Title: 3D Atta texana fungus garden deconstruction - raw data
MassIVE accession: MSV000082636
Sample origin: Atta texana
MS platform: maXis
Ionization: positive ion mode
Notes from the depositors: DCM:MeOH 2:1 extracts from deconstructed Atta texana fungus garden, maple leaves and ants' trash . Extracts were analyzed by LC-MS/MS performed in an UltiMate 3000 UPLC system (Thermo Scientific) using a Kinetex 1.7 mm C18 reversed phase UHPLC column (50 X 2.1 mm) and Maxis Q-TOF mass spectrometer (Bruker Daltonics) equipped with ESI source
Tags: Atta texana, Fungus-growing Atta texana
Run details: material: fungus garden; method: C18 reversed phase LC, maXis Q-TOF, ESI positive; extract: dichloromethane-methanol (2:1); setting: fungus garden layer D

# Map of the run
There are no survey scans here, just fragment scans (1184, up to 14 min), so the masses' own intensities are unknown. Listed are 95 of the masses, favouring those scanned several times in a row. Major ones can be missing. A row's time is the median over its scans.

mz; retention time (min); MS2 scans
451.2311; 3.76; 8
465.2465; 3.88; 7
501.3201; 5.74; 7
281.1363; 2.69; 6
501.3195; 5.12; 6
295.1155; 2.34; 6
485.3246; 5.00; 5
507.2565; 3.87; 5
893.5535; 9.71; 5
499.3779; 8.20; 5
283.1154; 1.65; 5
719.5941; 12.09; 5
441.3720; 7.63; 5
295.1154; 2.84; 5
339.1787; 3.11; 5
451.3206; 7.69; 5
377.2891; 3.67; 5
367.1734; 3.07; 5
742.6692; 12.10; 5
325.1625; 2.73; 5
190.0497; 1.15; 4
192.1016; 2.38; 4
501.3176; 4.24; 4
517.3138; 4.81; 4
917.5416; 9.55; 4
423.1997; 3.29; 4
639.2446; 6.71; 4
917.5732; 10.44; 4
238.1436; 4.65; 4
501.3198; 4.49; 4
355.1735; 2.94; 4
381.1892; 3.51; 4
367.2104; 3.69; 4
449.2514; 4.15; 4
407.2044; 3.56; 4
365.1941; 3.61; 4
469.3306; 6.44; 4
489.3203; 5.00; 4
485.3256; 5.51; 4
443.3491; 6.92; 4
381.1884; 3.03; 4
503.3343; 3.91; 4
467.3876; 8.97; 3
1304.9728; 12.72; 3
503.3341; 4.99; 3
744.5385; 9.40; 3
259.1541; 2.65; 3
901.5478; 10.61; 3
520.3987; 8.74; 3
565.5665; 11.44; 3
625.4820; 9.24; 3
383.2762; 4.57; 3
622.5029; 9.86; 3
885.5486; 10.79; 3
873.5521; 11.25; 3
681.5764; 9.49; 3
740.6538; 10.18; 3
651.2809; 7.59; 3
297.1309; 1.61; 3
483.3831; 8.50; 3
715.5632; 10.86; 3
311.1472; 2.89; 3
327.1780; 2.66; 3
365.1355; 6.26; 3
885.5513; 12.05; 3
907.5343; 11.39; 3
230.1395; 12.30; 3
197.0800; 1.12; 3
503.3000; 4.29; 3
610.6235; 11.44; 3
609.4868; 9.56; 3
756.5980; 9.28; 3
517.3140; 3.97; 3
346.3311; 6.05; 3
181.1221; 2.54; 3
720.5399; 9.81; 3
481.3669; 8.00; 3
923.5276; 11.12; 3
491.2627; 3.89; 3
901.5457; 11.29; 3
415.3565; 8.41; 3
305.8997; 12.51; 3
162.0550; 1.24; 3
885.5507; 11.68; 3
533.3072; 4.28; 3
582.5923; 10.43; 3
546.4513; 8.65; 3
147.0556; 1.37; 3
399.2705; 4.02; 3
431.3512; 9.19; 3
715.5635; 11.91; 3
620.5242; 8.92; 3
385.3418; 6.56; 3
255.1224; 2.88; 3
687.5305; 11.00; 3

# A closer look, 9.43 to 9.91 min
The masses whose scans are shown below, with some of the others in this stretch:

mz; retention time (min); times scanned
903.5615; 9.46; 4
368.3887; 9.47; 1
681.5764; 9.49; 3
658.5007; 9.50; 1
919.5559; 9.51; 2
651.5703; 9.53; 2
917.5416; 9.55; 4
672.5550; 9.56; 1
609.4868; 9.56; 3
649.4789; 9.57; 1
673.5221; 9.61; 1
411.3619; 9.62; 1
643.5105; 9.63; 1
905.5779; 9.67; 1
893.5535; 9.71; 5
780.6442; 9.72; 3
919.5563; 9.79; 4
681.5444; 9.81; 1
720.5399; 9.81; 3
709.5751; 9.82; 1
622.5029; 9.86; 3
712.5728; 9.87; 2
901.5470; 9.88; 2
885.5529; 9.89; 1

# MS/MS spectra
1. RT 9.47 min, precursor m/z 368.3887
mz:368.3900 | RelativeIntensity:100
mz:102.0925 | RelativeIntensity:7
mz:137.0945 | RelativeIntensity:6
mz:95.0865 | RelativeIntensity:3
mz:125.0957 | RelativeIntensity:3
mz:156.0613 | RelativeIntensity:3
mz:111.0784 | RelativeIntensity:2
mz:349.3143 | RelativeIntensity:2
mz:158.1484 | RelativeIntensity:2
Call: Best ion formula, uncertain: C24H50NO+. A better scan would help confirm this.

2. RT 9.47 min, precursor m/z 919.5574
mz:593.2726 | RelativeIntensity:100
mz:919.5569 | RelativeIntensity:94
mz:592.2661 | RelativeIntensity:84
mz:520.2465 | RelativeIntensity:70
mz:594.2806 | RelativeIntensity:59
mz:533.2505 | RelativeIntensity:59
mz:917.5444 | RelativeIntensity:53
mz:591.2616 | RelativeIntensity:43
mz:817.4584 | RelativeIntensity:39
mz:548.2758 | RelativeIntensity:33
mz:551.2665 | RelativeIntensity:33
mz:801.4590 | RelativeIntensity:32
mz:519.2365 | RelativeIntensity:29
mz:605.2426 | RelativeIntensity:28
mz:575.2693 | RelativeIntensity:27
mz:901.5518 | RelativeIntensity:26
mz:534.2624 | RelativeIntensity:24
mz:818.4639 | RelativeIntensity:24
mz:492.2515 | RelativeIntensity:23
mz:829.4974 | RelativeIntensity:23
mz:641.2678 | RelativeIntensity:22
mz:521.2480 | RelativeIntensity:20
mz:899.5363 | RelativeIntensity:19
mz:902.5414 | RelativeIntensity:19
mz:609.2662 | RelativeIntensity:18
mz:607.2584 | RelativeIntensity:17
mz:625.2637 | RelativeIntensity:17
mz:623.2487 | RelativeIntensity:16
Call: C55H75N4O8+; most likely C55H74N4O8 as [M+H]+. No structure assigned. A better scan would help confirm this.
Annotated peaks: 533.2505: C32H37O7+; 534.2624: C35H36NO4+; 548.2758: C31H38N3O6+; 551.2665: C33H35N4O4+; 591.2616: C35H35N4O5+; 594.2806: C32H40N3O8+; 605.2426: C37H35NO7+•; 607.2584: C37H37NO7+•; 623.2487: C35H35N4O7+; 625.2637: C35H37N4O7+; 817.4584: C51H63NO8+•; 818.4639: C51H64NO8+; 829.4974: C52H67N3O6+•; 919.5569: precursor

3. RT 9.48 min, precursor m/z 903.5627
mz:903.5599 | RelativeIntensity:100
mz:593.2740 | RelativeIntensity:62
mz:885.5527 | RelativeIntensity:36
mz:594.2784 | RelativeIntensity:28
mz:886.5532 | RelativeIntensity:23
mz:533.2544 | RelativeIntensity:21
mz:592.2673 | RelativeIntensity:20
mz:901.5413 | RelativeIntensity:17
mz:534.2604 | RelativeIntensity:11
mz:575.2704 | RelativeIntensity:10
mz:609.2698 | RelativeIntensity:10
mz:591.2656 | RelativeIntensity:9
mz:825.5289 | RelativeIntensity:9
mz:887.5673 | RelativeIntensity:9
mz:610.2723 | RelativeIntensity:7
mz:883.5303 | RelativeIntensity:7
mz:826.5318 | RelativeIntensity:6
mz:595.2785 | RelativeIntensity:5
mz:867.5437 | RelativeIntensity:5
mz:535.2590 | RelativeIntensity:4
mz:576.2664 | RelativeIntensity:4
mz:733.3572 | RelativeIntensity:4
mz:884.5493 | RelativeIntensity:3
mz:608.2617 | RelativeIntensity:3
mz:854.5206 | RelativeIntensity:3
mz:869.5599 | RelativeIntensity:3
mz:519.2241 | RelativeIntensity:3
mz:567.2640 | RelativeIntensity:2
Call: C55H75N4O7+; most likely C55H74N4O7 as [M+H]+. No structure assigned. Class: Tetrapyrroles and derivatives.
Annotated peaks: 519.2241: C28H31N4O6+; 534.2604: C30H36N3O6+; 592.2673: C37H38NO6+; 593.2740: C35H37N4O5+; 608.2617: C37H38NO7+; 609.2698: C35H37N4O6+; 733.3572: C43H49N4O7+; 825.5289: C53H69N4O4+ loss of C2H6O3; 826.5318: C50H72N3O7+ loss of C5H3N; 867.5437: C55H71N4O5+ loss of 2 H2O; 885.5527: C55H73N4O6+ loss of H2O; 903.5599: precursor

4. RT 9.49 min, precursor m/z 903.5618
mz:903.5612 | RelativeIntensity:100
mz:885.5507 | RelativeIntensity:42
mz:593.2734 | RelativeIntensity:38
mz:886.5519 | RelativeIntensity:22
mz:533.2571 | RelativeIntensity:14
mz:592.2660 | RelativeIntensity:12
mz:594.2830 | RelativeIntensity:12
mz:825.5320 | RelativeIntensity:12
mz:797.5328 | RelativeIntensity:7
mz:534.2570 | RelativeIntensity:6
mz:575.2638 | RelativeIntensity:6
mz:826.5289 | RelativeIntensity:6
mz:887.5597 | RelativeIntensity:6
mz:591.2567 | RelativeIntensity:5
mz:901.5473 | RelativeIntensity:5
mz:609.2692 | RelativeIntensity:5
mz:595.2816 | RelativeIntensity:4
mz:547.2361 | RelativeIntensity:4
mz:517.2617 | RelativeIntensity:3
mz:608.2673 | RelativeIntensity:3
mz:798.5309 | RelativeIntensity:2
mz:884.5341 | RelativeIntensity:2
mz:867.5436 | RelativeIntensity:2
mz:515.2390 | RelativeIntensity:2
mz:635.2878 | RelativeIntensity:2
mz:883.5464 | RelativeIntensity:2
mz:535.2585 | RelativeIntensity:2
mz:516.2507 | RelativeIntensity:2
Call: C55H75N4O7+; most likely C55H74N4O7 as [M+H]+. No structure assigned. Class: Tetrapyrroles and derivatives.
Annotated peaks: 517.2617: C33H33N4O2+; 533.2571: C33H33N4O3+; 534.2570: C30H36N3O6+; 547.2361: C33H31N4O4+; 575.2638: C35H35N4O4+; 591.2567: C35H35N4O5+; 592.2660: C37H38NO6+; 593.2734: C35H37N4O5+; 594.2830: C37H40NO6+; 595.2816: C36H39N2O6+; 609.2692: C35H37N4O6+; 635.2878: C37H39N4O6+; 798.5309: C50H72NO7+; 825.5320: C53H69N4O4+ loss of C2H6O3; 826.5289: C54H70N2O5+•; 867.5436: C55H71N4O5+ loss of 2 H2O; 885.5507: C55H73N4O6+ loss of H2O; 903.5612: precursor

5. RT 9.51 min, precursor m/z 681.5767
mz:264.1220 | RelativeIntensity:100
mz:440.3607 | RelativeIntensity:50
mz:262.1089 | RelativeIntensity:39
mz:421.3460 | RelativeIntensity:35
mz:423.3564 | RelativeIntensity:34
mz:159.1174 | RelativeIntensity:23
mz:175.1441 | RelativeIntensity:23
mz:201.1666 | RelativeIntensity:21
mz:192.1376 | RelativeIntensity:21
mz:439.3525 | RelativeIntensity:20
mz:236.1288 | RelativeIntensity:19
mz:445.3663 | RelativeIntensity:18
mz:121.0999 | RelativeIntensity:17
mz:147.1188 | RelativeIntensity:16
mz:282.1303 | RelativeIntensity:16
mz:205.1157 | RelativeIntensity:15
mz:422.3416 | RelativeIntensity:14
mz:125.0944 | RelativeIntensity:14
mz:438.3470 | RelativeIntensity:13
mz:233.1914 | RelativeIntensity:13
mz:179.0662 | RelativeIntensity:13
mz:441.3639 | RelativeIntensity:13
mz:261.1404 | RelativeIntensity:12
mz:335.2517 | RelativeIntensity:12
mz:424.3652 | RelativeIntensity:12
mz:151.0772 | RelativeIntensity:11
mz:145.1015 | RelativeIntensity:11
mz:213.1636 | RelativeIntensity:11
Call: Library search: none. No confident formula. Low-mass fragments fit 159.1174 C12H15+, 145.1015 C11H13+.

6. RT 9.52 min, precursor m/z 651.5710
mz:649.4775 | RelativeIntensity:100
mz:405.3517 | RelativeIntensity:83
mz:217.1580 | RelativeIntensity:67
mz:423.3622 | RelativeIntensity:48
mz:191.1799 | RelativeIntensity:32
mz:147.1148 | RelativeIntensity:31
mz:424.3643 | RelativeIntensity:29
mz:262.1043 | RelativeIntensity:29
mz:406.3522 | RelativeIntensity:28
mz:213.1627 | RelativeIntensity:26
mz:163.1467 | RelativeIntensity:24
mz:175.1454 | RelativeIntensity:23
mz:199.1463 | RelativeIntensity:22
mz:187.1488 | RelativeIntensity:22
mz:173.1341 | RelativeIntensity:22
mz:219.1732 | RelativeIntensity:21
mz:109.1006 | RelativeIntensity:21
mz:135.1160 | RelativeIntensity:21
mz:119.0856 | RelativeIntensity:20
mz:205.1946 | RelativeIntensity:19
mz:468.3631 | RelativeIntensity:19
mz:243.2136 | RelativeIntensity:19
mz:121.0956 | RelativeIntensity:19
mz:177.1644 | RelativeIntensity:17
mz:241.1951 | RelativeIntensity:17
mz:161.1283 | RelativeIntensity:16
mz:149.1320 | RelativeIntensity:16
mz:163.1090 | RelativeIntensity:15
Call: Best ion formula, uncertain: C44H75O3+. A better scan would help confirm this.

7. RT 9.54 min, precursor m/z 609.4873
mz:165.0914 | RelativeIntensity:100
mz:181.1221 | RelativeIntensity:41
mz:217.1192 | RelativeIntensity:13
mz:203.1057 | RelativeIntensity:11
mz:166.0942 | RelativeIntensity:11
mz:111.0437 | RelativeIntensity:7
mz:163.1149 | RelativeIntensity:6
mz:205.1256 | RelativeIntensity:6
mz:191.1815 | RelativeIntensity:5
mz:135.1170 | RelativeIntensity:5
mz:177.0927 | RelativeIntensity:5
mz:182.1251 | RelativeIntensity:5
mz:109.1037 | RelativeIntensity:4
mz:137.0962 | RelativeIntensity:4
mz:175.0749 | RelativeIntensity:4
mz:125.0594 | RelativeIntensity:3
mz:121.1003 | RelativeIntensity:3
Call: Best ion formula, uncertain: C40H65O4+.
Annotated peaks: 111.0437: C6H7O2+; 135.1170: C10H15+; 137.0962: C9H13O+; 165.0914: C10H13O2+; 181.1221: C11H17O2+; 203.1057: C13H15O2+

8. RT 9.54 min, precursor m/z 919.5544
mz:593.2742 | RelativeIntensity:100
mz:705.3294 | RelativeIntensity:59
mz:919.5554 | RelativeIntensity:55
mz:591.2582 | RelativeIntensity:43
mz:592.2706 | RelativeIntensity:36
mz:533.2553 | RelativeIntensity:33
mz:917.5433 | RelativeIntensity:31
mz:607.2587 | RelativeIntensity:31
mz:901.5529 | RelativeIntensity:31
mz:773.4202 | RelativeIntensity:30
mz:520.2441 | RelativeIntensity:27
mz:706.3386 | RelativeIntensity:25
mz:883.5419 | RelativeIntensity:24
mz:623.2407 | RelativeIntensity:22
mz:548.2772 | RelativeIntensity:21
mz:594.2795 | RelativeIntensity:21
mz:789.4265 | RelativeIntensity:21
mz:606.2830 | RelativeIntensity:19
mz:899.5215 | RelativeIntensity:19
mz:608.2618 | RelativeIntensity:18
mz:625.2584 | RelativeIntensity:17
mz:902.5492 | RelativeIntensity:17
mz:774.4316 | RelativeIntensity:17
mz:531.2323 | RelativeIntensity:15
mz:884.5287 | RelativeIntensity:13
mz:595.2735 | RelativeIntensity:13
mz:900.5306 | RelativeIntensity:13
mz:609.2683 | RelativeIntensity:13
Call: C55H75N4O8+; most likely C55H74N4O8 as [M+H]+. No structure assigned. A better scan would help confirm this.
Annotated peaks: 520.2441: C29H34N3O6+; 591.2582: C35H35N4O5+; 592.2706: C37H38NO6+; 593.2742: C35H37N4O5+; 595.2735: C31H39N4O8+; 607.2587: C37H37NO7+•; 608.2618: C37H38NO7+; 609.2683: C35H37N4O6+; 623.2407: C36H35N2O8+; 705.3294: C41H45N4O7+; 706.3386: C43H48NO8+; 774.4316: C49H60NO7+; 789.4265: C49H59NO8+•; 919.5554: precursor

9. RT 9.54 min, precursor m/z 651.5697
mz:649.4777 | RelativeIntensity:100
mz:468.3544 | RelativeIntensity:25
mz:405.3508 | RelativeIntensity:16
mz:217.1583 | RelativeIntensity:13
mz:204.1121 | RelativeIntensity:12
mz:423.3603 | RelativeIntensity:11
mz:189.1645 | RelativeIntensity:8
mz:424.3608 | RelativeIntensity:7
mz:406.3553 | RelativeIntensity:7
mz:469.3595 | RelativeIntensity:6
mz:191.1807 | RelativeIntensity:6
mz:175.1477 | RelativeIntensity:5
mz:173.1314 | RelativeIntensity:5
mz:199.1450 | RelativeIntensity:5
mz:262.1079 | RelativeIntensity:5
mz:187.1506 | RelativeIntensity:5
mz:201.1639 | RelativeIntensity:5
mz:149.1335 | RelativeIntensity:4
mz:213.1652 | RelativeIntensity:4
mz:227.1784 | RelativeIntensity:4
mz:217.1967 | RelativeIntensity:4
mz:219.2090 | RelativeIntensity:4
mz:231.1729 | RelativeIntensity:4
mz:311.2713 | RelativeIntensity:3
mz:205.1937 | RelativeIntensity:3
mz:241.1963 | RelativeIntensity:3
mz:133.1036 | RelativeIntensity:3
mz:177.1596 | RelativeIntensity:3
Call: Best ion formula, uncertain: C44H75O3+. Much of the strong signal is not assigned to this ion.

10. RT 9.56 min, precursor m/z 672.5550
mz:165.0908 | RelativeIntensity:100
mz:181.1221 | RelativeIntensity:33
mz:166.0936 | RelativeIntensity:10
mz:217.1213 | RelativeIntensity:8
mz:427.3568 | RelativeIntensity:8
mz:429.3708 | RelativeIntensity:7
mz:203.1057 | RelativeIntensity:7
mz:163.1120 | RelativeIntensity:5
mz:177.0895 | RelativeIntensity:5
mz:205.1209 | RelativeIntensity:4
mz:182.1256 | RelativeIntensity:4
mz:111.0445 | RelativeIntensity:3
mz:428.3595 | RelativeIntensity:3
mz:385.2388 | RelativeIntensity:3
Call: Best ion formula, uncertain: C42H74NO5+. A better scan would help confirm this.
Annotated peaks: 163.1120: C11H15O+; 165.0908: C10H13O2+; 181.1221: C11H17O2+; 203.1057: C13H15O2+; 217.1213: C14H17O2+; 427.3568: C29H47O2+; 429.3708: C29H49O2+

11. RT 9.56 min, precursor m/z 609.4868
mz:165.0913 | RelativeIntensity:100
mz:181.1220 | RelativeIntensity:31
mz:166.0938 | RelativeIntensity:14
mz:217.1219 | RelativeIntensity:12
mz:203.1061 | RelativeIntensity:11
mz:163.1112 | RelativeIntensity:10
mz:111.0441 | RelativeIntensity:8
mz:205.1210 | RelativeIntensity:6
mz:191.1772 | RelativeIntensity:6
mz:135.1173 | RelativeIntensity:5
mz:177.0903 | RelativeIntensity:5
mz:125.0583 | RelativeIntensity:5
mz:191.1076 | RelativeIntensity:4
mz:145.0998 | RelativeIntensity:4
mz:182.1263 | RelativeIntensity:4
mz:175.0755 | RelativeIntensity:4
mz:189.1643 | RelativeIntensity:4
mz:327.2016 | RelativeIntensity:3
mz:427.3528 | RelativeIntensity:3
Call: Best ion formula, uncertain: C40H65O4+.
Annotated peaks: 111.0441: C6H7O2+; 135.1173: C10H15+; 163.1112: C11H15O+; 165.0913: C10H13O2+; 177.0903: C11H13O2+; 181.1220: C11H17O2+; 203.1061: C13H15O2+; 217.1219: C14H17O2+

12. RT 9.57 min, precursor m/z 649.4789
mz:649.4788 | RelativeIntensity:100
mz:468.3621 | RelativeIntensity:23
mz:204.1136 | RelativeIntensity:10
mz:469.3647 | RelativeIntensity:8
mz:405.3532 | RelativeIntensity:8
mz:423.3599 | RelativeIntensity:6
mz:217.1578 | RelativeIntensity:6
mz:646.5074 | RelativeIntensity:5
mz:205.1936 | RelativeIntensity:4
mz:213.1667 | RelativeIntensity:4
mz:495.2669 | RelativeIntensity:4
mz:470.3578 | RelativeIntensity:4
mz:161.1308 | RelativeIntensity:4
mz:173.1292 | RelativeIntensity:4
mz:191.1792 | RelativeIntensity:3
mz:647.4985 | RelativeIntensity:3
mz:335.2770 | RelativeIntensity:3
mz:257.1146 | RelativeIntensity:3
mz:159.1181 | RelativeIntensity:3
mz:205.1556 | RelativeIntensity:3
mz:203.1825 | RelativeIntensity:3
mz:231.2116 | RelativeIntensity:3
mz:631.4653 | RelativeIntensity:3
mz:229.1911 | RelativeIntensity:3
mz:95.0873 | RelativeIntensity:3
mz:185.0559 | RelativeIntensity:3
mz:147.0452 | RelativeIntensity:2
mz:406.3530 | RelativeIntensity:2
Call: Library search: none. No confident formula.

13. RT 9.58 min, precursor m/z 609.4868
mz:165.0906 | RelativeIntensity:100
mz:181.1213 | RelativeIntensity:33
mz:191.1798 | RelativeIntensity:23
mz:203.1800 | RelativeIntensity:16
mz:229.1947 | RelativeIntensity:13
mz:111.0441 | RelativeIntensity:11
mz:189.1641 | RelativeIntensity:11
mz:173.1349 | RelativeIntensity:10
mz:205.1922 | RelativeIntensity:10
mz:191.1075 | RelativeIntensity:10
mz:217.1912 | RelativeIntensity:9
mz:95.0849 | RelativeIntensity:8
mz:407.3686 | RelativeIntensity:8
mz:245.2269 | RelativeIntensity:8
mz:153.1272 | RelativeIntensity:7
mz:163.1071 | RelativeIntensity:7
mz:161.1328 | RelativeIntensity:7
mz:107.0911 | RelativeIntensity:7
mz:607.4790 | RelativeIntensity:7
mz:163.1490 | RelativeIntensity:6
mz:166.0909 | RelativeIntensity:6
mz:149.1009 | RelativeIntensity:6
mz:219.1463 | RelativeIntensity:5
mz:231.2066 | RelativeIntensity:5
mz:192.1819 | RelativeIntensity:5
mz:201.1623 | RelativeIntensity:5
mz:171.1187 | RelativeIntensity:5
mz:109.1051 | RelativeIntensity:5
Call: Best ion formula, uncertain: C40H65O4+.
Annotated peaks: 95.0849: C7H11+; 111.0441: C6H7O2+; 153.1272: C10H17O+; 161.1328: C12H17+; 165.0906: C10H13O2+; 181.1213: C11H17O2+; 189.1641: C14H21+; 191.1798: C14H23+; 203.1800: C15H23+; 229.1947: C17H25+; 245.2269: C18H29+; 407.3686: C30H47+

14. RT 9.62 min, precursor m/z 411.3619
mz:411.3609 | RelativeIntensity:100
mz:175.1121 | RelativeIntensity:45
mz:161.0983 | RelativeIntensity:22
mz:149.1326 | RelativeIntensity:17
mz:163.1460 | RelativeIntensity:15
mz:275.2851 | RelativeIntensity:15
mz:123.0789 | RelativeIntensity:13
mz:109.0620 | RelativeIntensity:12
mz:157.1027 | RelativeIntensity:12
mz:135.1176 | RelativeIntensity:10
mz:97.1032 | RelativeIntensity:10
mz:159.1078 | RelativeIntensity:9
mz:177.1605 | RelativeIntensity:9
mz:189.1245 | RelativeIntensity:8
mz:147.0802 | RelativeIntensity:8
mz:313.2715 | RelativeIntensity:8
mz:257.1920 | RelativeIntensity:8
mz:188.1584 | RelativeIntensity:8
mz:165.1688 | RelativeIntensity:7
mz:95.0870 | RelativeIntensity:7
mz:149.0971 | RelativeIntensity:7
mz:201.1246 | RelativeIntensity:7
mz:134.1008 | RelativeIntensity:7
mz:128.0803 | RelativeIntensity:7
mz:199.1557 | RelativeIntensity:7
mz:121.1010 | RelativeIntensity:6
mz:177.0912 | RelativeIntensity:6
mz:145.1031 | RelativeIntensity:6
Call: The ion is C29H47O+.

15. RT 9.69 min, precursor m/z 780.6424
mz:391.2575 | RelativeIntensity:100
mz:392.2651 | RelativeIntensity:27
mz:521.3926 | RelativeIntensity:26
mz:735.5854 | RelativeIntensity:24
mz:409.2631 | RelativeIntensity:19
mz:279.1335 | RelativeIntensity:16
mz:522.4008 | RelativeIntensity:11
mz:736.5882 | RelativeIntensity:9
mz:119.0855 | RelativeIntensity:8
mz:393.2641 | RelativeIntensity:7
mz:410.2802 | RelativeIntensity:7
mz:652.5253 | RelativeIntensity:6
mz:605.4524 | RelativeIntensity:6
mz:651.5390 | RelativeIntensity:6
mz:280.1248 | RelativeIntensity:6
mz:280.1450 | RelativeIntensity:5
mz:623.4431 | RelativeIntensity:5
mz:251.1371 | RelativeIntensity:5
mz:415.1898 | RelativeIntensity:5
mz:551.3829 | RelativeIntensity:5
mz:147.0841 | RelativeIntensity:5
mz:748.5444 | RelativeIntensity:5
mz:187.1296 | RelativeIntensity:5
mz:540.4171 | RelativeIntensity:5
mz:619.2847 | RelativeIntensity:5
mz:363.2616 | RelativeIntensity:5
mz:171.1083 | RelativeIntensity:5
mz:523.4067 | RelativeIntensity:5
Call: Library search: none. No confident formula. Precursor loses C2H7N to 735.5854. Low-mass fragments fit 119.0855 C9H11+.

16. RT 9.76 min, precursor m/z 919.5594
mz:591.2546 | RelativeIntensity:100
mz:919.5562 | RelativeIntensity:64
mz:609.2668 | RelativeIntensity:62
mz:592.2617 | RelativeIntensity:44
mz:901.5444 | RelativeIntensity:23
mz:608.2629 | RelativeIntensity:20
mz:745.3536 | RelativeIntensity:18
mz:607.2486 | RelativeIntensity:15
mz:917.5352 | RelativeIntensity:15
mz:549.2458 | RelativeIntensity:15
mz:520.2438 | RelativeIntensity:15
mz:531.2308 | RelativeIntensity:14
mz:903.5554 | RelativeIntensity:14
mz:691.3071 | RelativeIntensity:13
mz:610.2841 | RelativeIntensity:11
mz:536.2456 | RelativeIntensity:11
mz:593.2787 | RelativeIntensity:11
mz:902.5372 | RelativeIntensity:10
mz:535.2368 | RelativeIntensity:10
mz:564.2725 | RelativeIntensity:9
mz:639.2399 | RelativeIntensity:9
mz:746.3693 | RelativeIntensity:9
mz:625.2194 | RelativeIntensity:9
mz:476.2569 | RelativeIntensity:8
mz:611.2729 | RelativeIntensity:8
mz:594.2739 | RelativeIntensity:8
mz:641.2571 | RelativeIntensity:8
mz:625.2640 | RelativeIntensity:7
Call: Best ion formula, uncertain: C55H75N4O8+. A better scan would help confirm this.

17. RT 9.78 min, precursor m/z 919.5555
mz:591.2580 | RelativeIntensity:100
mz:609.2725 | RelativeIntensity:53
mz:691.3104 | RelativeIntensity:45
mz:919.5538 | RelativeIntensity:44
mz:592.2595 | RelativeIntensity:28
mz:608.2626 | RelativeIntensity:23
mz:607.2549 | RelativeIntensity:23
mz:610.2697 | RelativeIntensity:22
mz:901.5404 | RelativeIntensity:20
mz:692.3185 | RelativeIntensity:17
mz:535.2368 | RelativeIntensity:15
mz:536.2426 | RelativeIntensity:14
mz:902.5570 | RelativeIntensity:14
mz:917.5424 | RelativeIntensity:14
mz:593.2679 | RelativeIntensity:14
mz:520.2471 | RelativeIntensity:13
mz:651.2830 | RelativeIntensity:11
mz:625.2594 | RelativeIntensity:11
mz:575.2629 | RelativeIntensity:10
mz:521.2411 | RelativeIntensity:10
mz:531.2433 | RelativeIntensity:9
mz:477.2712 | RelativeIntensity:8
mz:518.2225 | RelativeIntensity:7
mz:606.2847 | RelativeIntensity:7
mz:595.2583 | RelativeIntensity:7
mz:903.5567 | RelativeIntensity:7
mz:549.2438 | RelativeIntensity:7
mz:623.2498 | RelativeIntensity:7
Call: Best ion formula, uncertain: C55H75N4O8+.
Annotated peaks: 477.2712: C24H37N4O6+; 520.2471: C34H34NO4+; 531.2433: C26H35N4O8+; 535.2368: C34H33NO5+•; 536.2426: C34H34NO5+; 591.2580: C35H35N4O5+; 606.2847: C38H40NO6+; 607.2549: C35H35N4O6+; 608.2626: C37H38NO7+; 609.2725: C35H37N4O6+; 610.2697: C36H38N2O7+•; 623.2498: C35H35N4O7+; 651.2830: C37H39N4O7+; 691.3104: C40H43N4O7+; 692.3185: C42H46NO8+; 902.5570: C55H74N4O7+•; 919.5538: precursor

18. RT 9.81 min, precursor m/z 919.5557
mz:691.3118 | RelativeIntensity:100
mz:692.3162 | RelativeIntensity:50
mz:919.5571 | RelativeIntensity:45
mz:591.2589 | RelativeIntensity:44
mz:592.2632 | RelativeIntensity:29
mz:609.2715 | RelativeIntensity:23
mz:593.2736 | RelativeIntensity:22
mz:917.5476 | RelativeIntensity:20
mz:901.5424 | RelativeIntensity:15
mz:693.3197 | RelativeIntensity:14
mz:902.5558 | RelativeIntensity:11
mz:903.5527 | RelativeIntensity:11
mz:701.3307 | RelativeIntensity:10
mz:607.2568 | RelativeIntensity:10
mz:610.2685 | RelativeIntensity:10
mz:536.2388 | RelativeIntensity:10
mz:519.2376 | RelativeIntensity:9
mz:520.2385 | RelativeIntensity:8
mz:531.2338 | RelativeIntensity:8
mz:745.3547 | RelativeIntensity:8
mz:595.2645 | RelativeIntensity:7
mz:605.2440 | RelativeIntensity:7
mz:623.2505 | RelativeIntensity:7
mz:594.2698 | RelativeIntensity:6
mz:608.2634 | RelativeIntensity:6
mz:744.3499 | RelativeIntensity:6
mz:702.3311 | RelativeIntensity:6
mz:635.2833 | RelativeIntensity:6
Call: Best ion formula, uncertain: C55H75N4O8+. A better scan would help confirm this.
Annotated peaks: 536.2388: C29H34N3O7+; 591.2589: C35H35N4O5+; 592.2632: C32H38N3O8+; 593.2736: C35H37N4O5+; 607.2568: C35H35N4O6+; 608.2634: C37H38NO7+; 609.2715: C35H37N4O6+; 623.2505: C35H35N4O7+; 635.2833: C37H39N4O6+; 691.3118: C40H43N4O7+; 692.3162: C40H44N4O7+•; 701.3307: C44H47NO7+•; 901.5424: C55H73N4O7+ loss of H2O; 902.5558: C55H74N4O7+•; 919.5571: precursor

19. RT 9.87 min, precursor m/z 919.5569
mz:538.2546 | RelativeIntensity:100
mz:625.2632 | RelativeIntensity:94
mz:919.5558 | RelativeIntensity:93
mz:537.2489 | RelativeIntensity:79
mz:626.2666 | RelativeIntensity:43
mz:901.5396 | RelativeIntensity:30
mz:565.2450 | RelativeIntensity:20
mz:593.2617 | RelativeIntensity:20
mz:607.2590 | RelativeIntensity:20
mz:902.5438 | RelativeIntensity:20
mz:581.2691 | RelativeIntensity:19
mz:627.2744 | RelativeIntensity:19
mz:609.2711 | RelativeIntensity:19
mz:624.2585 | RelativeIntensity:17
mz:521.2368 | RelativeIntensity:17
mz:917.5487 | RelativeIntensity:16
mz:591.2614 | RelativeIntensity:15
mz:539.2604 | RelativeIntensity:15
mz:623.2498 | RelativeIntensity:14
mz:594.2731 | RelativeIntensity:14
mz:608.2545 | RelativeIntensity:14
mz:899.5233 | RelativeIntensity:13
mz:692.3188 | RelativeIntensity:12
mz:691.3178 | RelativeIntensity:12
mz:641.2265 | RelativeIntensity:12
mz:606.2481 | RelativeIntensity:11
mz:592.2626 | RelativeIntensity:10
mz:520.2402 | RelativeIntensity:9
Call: Best ion formula, uncertain: C55H75N4O8+.
Annotated peaks: 521.2368: C28H33N4O6+; 538.2546: C29H36N3O7+; 565.2450: C33H33N4O5+; 591.2614: C35H35N4O5+; 592.2626: C32H38N3O8+; 594.2731: C36H38N2O6+•; 606.2481: C37H36NO7+; 607.2590: C37H37NO7+•; 609.2711: C35H37N4O6+; 623.2498: C35H35N4O7+; 624.2585: C37H38NO8+; 625.2632: C35H37N4O7+; 692.3188: C42H46NO8+

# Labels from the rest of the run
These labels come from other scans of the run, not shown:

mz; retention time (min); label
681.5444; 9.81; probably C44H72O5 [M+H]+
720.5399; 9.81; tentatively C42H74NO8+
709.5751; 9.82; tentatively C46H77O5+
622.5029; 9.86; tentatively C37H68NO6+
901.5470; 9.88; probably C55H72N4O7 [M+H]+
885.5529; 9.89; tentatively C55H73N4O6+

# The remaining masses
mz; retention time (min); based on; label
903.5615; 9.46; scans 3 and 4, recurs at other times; probably C55H74N4O7 [M+H]+ (perhaps background, or a peak's tail)
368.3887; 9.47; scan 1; tentatively C24H50NO+
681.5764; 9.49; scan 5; unlabelled
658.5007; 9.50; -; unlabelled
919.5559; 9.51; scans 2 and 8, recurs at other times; probably C55H74N4O8 [M+H]+ (perhaps background, or a peak's tail)
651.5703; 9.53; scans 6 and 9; tentatively C44H75O3+
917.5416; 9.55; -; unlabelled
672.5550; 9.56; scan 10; tentatively C42H74NO5+
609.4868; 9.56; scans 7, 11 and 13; tentatively C40H65O4+
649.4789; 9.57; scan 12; unlabelled
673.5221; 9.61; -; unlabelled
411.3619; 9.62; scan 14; probably C29H47O+
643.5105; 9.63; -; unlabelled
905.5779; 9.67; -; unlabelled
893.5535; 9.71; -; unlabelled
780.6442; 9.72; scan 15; unlabelled
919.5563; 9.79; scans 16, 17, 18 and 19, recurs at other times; tentatively C55H75N4O8+ (perhaps background, or a peak's tail)
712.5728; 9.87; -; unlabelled